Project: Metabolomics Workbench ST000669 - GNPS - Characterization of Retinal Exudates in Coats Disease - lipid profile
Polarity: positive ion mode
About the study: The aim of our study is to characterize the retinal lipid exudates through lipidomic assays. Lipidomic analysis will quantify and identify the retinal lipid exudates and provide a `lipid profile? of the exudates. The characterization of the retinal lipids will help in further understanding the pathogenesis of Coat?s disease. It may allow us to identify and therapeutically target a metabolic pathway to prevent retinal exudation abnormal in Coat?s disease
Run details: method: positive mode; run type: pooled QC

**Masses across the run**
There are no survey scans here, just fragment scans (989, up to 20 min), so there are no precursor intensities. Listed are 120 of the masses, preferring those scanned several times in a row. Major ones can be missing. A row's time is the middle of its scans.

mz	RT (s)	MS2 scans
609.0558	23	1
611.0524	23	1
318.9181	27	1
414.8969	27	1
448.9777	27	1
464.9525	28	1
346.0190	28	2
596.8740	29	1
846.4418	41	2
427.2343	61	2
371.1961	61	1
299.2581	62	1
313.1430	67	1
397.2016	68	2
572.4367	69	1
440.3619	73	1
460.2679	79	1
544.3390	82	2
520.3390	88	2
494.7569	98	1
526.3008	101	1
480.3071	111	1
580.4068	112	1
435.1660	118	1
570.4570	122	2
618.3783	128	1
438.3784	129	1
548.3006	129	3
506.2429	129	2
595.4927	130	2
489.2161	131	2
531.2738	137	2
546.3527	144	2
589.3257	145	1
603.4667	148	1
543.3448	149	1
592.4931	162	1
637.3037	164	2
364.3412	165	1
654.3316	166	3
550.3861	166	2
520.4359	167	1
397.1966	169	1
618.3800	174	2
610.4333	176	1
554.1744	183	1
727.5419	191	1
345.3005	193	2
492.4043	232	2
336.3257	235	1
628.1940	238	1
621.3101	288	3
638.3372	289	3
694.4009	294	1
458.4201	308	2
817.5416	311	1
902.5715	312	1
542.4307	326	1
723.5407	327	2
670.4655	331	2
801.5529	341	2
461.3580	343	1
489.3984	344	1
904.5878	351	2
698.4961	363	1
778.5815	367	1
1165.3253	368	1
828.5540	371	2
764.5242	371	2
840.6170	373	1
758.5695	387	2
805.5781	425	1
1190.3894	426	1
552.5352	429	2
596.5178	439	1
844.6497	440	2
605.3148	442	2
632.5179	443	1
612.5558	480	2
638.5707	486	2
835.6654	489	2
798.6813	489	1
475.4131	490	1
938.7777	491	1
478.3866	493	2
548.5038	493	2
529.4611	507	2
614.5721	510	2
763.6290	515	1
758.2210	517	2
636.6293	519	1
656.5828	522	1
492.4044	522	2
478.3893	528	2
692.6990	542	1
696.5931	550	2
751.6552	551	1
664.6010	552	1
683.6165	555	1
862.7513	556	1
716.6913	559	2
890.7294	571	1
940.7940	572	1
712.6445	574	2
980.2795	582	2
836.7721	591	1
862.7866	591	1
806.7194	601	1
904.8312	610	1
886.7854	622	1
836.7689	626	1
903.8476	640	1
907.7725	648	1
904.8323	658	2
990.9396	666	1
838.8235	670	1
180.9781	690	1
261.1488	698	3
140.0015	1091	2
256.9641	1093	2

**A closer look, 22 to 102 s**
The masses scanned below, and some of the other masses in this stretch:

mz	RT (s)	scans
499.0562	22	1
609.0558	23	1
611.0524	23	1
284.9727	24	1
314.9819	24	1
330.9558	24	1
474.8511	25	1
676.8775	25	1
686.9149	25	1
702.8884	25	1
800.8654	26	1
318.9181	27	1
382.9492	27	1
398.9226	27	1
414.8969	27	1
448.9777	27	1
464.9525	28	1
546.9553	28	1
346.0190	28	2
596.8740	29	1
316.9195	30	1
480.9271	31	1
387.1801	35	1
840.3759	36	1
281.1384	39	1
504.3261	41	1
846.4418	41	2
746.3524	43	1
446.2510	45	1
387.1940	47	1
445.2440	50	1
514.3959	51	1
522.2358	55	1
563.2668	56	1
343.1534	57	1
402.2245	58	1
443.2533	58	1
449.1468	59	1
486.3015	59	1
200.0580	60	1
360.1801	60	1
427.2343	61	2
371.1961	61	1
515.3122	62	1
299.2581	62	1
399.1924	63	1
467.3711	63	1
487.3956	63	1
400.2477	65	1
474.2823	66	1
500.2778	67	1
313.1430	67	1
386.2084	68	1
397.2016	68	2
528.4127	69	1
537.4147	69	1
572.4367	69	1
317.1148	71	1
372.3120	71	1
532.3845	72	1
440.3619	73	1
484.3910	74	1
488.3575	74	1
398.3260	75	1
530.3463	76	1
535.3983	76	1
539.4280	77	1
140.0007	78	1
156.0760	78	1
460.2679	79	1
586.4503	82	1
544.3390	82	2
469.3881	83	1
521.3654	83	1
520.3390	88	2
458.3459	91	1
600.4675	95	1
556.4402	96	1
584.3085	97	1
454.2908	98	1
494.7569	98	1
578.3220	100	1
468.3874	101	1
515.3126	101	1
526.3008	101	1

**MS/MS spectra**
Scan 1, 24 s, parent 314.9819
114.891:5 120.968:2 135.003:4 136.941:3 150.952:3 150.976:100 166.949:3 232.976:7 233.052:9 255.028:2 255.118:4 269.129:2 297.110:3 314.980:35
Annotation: Likely inorganic or metal-containing ion. Confidence 0.80.

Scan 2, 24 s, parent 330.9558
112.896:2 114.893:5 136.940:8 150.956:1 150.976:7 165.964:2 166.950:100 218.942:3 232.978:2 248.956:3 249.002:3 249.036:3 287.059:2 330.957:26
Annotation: Likely inorganic or metal-containing ion. Confidence 0.80.

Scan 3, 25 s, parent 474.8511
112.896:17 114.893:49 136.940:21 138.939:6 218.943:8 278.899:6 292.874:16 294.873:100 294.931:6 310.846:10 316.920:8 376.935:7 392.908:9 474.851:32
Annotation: Likely inorganic or metal-containing ion. Confidence 0.80.

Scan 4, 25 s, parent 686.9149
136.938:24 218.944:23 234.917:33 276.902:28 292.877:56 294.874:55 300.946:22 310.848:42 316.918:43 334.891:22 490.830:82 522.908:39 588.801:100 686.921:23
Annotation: Likely inorganic or metal-containing ion. Confidence 0.80.

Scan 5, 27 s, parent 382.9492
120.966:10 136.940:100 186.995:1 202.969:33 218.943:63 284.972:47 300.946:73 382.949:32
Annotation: Likely inorganic or metal-containing ion. Confidence 0.80.

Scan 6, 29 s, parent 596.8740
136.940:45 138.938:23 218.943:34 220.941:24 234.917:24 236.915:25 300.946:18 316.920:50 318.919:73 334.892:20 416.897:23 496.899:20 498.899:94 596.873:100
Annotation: Likely inorganic or metal-containing ion. Confidence 0.80.

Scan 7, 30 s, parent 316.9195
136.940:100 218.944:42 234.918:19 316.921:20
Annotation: Probably not a sample metabolite as such: salt cluster ion, C4H9O8PNaK2+. Confidence 0.97.

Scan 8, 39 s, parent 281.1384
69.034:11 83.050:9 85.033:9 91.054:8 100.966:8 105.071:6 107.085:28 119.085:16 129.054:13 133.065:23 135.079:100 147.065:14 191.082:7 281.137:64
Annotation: The ion is C15H21O5+. Confidence 0.99.
Assigned peaks:
- 281.137 C15H21O5+ precursor
- 147.065 C6H11O4+
- 133.065 C9H9O+
- 129.054 C6H9O3+
- 119.085 C9H11+
- 107.085 C8H11+
- 105.071 C8H9+
- 91.054 C7H7+
- 69.034 C4H5O+

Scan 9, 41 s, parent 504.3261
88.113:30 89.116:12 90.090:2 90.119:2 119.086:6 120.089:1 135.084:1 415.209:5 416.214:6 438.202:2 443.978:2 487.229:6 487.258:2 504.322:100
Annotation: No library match. No formula scored well. Low-mass fragments fit 119.086 C9H11+, 88.113 C5H14N+.

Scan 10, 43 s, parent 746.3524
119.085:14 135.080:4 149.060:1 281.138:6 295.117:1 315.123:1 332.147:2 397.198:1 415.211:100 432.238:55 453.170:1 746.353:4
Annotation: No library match. Candidate ion formulas, none certain: C42H52NO11+ 0.15. Low-mass fragments fit 119.085 C9H11+.

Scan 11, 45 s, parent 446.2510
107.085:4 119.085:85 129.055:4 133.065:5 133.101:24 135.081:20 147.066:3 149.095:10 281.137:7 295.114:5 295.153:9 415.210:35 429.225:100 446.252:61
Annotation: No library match. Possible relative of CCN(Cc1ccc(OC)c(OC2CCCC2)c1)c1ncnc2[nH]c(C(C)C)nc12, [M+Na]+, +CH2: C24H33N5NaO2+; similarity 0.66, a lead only. Candidate ion formulas, none certain: C20H36N3O8+ 0.47; C25H36NO6+ 0.15; C23H37NNaO6+ 0.10. Losses from the precursor: NH3 to 429.225, CH5N to 415.210. Low-mass fragments fit 135.081 C9H11O+, 133.101 C10H13+, 119.085 C9H11+.

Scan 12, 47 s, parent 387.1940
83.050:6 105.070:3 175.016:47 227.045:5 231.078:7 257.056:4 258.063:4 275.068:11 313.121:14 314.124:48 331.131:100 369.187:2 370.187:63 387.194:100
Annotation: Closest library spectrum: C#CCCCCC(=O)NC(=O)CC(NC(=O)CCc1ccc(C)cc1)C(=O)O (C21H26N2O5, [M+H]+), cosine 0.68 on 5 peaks; too weak to name it. No formula scored well. Losses from the precursor: C4H8 to 331.131. Low-mass fragments fit 83.050 C5H7O+.

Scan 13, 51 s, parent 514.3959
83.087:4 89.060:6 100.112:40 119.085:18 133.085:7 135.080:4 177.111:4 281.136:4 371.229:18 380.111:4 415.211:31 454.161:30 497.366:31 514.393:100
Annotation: Ion formula probably C25H56NO9+. A better scan would help confirm this. Confidence 0.75.
Assigned peaks:
- 514.393 C25H56NO9+ precursor
- 497.366 C25H53O9+ loss of NH3
- 371.229 C16H35O9+
- 135.080 C9H11O+
- 119.085 C9H11+
- 89.060 C4H9O2+

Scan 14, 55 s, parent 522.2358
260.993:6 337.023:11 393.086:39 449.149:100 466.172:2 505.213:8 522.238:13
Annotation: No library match. Candidate ion formulas, none certain: C23H40NO10S+ 0.52. Top candidate: [M+NH4]+ of C23H36O10S. If C23H40NO10S+: fragments: 505.213 C23H37O10S+, 449.149 C19H29O10S+, 393.086 C15H21O10S+, 337.023 C11H13O10S+.

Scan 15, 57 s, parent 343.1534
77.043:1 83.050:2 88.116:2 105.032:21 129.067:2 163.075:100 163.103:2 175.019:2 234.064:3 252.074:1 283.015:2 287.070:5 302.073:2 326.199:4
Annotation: Tentatively Di(propylene glycol) dibenzoate, CC(COCC(C)OC(=O)c1ccccc1)OC(=O)c1ccccc1 (C20H22O5, [M+H]+). Confidence 0.65. Class: Benzene and substituted derivatives. A better scan would help confirm this.
Assigned peaks:
- 163.075 C10H11O2+
Ranked candidates for C20H22O5 [M+H]+:
- Di(propylene glycol) dibenzoate, CC(COCC(C)OC(=O)c1ccccc1)OC(=O)c1ccccc1 (0.65)
- 3-(3-benzoyloxypropoxy)propyl benzoate, O=C(OCCCOCCCOC(=O)c1ccccc1)c1ccccc1 (0.08)
- 2-(2-benzoyloxypropoxy)propyl benzoate, CC(COC(=O)c1ccccc1)OCC(C)OC(=O)c1ccccc1 (0.05)
- other (0.22)

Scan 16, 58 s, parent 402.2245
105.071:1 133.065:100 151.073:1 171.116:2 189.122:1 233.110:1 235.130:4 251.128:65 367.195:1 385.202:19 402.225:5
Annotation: Ion formula probably C23H32NO5+. Confidence 0.67.
Assigned peaks:
- 402.225 C23H32NO5+ precursor
- 385.202 C23H29O5+ loss of NH3
- 251.128 C14H19O4+
- 133.065 C9H9O+

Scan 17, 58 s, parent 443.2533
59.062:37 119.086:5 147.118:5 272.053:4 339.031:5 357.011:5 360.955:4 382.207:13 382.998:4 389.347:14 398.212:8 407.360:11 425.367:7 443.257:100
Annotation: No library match. No formula scored well. Low-mass fragments fit 147.118 C11H15+, 119.086 C9H11+.

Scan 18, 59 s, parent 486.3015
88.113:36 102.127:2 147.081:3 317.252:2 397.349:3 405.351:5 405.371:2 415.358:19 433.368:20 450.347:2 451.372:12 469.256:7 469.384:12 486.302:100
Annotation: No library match. No formula scored well. Low-mass fragments fit 102.127 C6H16N+, 88.113 C5H14N+.

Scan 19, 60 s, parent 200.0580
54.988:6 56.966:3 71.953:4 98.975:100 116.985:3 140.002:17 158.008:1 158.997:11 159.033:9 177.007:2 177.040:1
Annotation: Probably not a sample metabolite as such: calcium adduct ion, CaC7H14NO3+. Confidence 0.58.

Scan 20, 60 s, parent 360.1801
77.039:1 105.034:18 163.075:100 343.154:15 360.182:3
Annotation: Elutes with scan 15, and together they fit one molecule, C20H22O5, as [M+H]+ there and [M+NH4]+ here. Tentatively Di(propylene glycol) dibenzoate, CC(COCC(C)OC(=O)c1ccccc1)OC(=O)c1ccccc1 or a related isomer (C20H22O5, [M+NH4]+). Confidence 0.58.
Assigned peaks:
- 360.182 C20H26NO5+ precursor
- 343.154 C20H23O5+ loss of NH3
- 163.075 C10H11O2+
- 105.034 C7H5O+
Ranked candidates for C20H22O5 [M+NH4]+:
- Di(propylene glycol) dibenzoate, CC(COCC(C)OC(=O)c1ccccc1)OC(=O)c1ccccc1 (0.40)
- 3-(3-benzoyloxypropoxy)propyl benzoate, O=C(OCCCOCCCOC(=O)c1ccccc1)c1ccccc1 (0.08)
- 2-(2-benzoyloxypropoxy)propyl benzoate, CC(COC(=O)c1ccccc1)OCC(C)OC(=O)c1ccccc1 (0.04)
- 2-(1-benzoyloxypropan-2-yloxy)propyl benzoate, CC(COC(=O)c1ccccc1)OC(C)COC(=O)c1ccccc1 (0.03)
- other (0.45)

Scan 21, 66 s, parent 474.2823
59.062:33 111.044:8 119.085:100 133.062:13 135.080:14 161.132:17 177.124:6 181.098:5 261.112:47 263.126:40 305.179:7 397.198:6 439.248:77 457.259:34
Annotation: Ion formula probably C27H40NO6+. Confidence 0.61.
Assigned peaks:
- 457.259 C27H37O6+ loss of NH3
- 439.248 C27H35O5+ loss of H2O + NH3
- 397.198 C24H29O5+
- 263.126 C15H19O4+
- 261.112 C15H17O4+
- 161.132 C12H17+
- 135.080 C9H11O+
- 119.085 C9H11+
- 111.044 C6H7O2+

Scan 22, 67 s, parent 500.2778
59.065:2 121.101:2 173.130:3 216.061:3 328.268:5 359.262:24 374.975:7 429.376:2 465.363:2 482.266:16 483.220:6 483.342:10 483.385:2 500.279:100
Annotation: Ion formula probably C25H43NO7P+.

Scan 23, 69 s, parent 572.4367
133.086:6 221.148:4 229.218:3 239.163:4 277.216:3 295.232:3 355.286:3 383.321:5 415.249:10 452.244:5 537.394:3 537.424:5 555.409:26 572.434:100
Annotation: Tentatively CCCCCCCCCCOCCOCCOCCOCCOCCOCCOCCOCCOCCO or a related isomer (C28H58O10, [M+NH4]+). Confidence 0.50.
Assigned peaks:
- 572.434 C28H62NO10+ precursor
- 555.409 C28H59O10+ loss of NH3
- 277.216 C18H29O2+
- 239.163 C14H23O3+
- 133.086 C6H13O3+
Ranked candidates for C28H58O10 [M+NH4]+:
- CCCCCCCCCCOCCOCCOCCOCCOCCOCCOCCOCCOCCO (0.40)
- other (0.60)

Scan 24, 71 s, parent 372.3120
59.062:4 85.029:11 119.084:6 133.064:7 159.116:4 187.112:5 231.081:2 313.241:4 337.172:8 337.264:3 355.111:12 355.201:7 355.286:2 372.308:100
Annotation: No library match. No formula scored well. Losses from the precursor: NH3 to 355.286. Low-mass fragments fit 85.029 C4H5O2+.

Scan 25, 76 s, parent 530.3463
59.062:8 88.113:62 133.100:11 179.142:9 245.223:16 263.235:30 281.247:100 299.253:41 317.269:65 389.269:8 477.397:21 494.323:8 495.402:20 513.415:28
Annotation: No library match. No formula scored well. Low-mass fragments fit 88.113 C5H14N+.

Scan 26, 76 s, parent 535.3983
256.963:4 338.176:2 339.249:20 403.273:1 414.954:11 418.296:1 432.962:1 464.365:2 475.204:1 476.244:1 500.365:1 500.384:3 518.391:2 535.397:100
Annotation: C30H56NaO6+; most likely C30H56O6 as [M+Na]+. No structure assigned. Another ion of the same compound would help confirm this. Confidence 0.75.
Assigned peaks:
- 535.397 C30H56NaO6+ precursor
- 339.249 C18H36NaO4+

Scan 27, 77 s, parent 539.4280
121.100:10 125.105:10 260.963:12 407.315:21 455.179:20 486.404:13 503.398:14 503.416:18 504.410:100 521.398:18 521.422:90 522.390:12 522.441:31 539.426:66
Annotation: Ion formula probably C32H59O6+. A better scan would help confirm this.

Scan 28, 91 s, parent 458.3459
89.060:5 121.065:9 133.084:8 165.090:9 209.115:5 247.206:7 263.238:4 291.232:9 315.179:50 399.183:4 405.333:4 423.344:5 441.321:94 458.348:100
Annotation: Ion formula probably C25H48NO6+. Confidence 0.67.
Assigned peaks:
- 458.348 C25H48NO6+ precursor
- 441.321 C25H45O6+ loss of NH3
- 315.179 C16H27O6+
- 263.238 C18H31O+
- 247.206 C17H27O+
- 165.090 C10H13O2+
- 121.065 C8H9O+
Ranked candidates for C25H44O6 [M+NH4]+:
- CCCCCCCCCc1ccc(OCCOCCOCCOCCOCCO)cc1 (0.21)
- CCCCCCC(C)(C)c1ccc(OCCOCCOCCOCCOCCO)cc1 (0.15)
- other (0.64)

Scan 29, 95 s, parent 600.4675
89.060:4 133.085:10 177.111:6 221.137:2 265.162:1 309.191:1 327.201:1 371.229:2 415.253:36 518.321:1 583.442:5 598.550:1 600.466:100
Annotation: [M+NH4]+ of C30H62O10; probably Polidocanol, CCCCCCCCCCCCOCCOCCOCCOCCOCCOCCOCCOCCOCCO or a near isomer. Confidence 0.85. Class: Organooxygen compounds.
Assigned peaks:
- 600.466 C30H66NO10+ precursor
- 583.442 C30H63O10+ loss of NH3
- 415.253 C18H39O10+
- 371.229 C16H35O9+
- 221.137 C10H21O5+
- 177.111 C8H17O4+
- 133.085 C6H13O3+
- 89.060 C4H9O2+

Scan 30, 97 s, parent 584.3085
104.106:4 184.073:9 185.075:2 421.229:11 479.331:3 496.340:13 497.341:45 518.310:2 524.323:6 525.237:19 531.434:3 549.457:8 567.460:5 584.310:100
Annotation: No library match. No formula scored well. Losses from the precursor: C3H9N to 525.237. Low-mass fragments fit 104.106 C5H14NO+.

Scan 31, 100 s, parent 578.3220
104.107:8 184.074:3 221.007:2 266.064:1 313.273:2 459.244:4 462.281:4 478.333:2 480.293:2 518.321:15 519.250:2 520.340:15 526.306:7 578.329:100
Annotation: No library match. No formula scored well. Losses from the precursor: C3H9N to 519.250. Low-mass fragments fit 104.107 C5H14NO+.

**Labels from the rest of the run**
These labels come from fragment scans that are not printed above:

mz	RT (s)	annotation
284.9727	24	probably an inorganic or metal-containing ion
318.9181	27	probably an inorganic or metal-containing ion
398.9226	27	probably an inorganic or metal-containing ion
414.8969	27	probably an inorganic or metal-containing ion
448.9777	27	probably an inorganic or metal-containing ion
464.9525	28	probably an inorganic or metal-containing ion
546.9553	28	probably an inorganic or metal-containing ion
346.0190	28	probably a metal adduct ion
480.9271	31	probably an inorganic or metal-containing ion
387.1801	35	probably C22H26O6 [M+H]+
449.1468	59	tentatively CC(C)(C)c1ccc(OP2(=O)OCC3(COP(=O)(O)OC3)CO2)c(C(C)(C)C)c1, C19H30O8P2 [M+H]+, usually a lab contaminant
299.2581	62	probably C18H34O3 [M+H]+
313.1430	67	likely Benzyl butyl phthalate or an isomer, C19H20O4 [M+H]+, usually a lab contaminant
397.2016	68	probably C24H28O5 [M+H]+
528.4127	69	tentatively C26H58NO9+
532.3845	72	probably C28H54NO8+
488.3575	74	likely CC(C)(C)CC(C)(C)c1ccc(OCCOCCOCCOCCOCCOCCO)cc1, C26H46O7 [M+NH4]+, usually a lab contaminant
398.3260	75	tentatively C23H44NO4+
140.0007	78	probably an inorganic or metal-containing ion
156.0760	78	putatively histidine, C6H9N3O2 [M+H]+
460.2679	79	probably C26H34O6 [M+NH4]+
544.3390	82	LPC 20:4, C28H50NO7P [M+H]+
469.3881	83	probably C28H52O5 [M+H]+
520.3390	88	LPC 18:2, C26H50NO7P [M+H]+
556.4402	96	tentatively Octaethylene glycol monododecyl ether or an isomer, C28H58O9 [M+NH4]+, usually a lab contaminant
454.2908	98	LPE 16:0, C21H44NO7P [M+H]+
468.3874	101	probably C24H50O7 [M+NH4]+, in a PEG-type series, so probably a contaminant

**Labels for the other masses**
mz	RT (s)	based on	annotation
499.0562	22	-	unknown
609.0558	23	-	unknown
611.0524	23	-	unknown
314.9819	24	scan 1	probably an inorganic or metal-containing ion
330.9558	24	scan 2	probably an inorganic or metal-containing ion
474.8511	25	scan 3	probably an inorganic or metal-containing ion
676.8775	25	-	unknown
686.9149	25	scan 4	probably an inorganic or metal-containing ion
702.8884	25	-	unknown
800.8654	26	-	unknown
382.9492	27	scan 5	probably an inorganic or metal-containing ion
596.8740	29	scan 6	probably an inorganic or metal-containing ion
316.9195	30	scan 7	probably a salt cluster ion
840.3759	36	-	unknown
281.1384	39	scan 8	C15H21O5+
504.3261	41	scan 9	unknown
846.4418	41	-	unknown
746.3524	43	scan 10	unknown
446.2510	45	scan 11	unknown
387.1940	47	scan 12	unknown
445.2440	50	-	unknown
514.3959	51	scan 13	tentatively C25H56NO9+
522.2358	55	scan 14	unknown
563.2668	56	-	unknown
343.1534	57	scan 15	tentatively Di(propylene glycol) dibenzoate, C20H22O5 [M+H]+, usually a lab contaminant
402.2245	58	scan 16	tentatively C23H32NO5+
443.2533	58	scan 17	unknown
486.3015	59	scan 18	unknown
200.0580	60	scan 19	probably a calcium adduct ion
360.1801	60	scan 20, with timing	probably [M+NH4]+ of the molecule that gives 343.1534 (tentatively Di(propylene glycol) dibenzoate), usually a lab contaminant
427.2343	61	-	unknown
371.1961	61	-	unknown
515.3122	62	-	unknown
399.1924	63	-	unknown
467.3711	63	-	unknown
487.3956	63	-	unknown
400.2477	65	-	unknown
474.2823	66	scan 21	tentatively C27H40NO6+
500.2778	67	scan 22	tentatively C25H43NO7P+
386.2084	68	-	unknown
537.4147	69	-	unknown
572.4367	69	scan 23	tentatively CCCCCCCCCCOCCOCCOCCOCCOCCOCCOCCOCCOCCO or an isomer, C28H58O10 [M+NH4]+, usually a lab contaminant
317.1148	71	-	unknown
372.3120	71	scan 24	unknown
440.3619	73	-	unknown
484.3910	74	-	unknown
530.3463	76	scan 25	unknown
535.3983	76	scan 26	probably C30H56O6 [M+Na]+
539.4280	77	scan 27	tentatively C32H59O6+
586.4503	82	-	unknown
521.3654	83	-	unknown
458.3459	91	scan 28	tentatively C25H48NO6+
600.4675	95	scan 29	likely Polidocanol or an isomer, C30H62O10 [M+NH4]+, usually a lab contaminant
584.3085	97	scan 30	unknown
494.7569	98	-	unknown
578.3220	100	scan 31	unknown
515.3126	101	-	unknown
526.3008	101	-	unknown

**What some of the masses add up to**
- At 57 s, 2 masses probably come from one molecule, tentatively Di(propylene glycol) dibenzoate (C20H22O5), usually a lab contaminant: 343.1534 [M+H]+ and 360.1801 [M+NH4]+.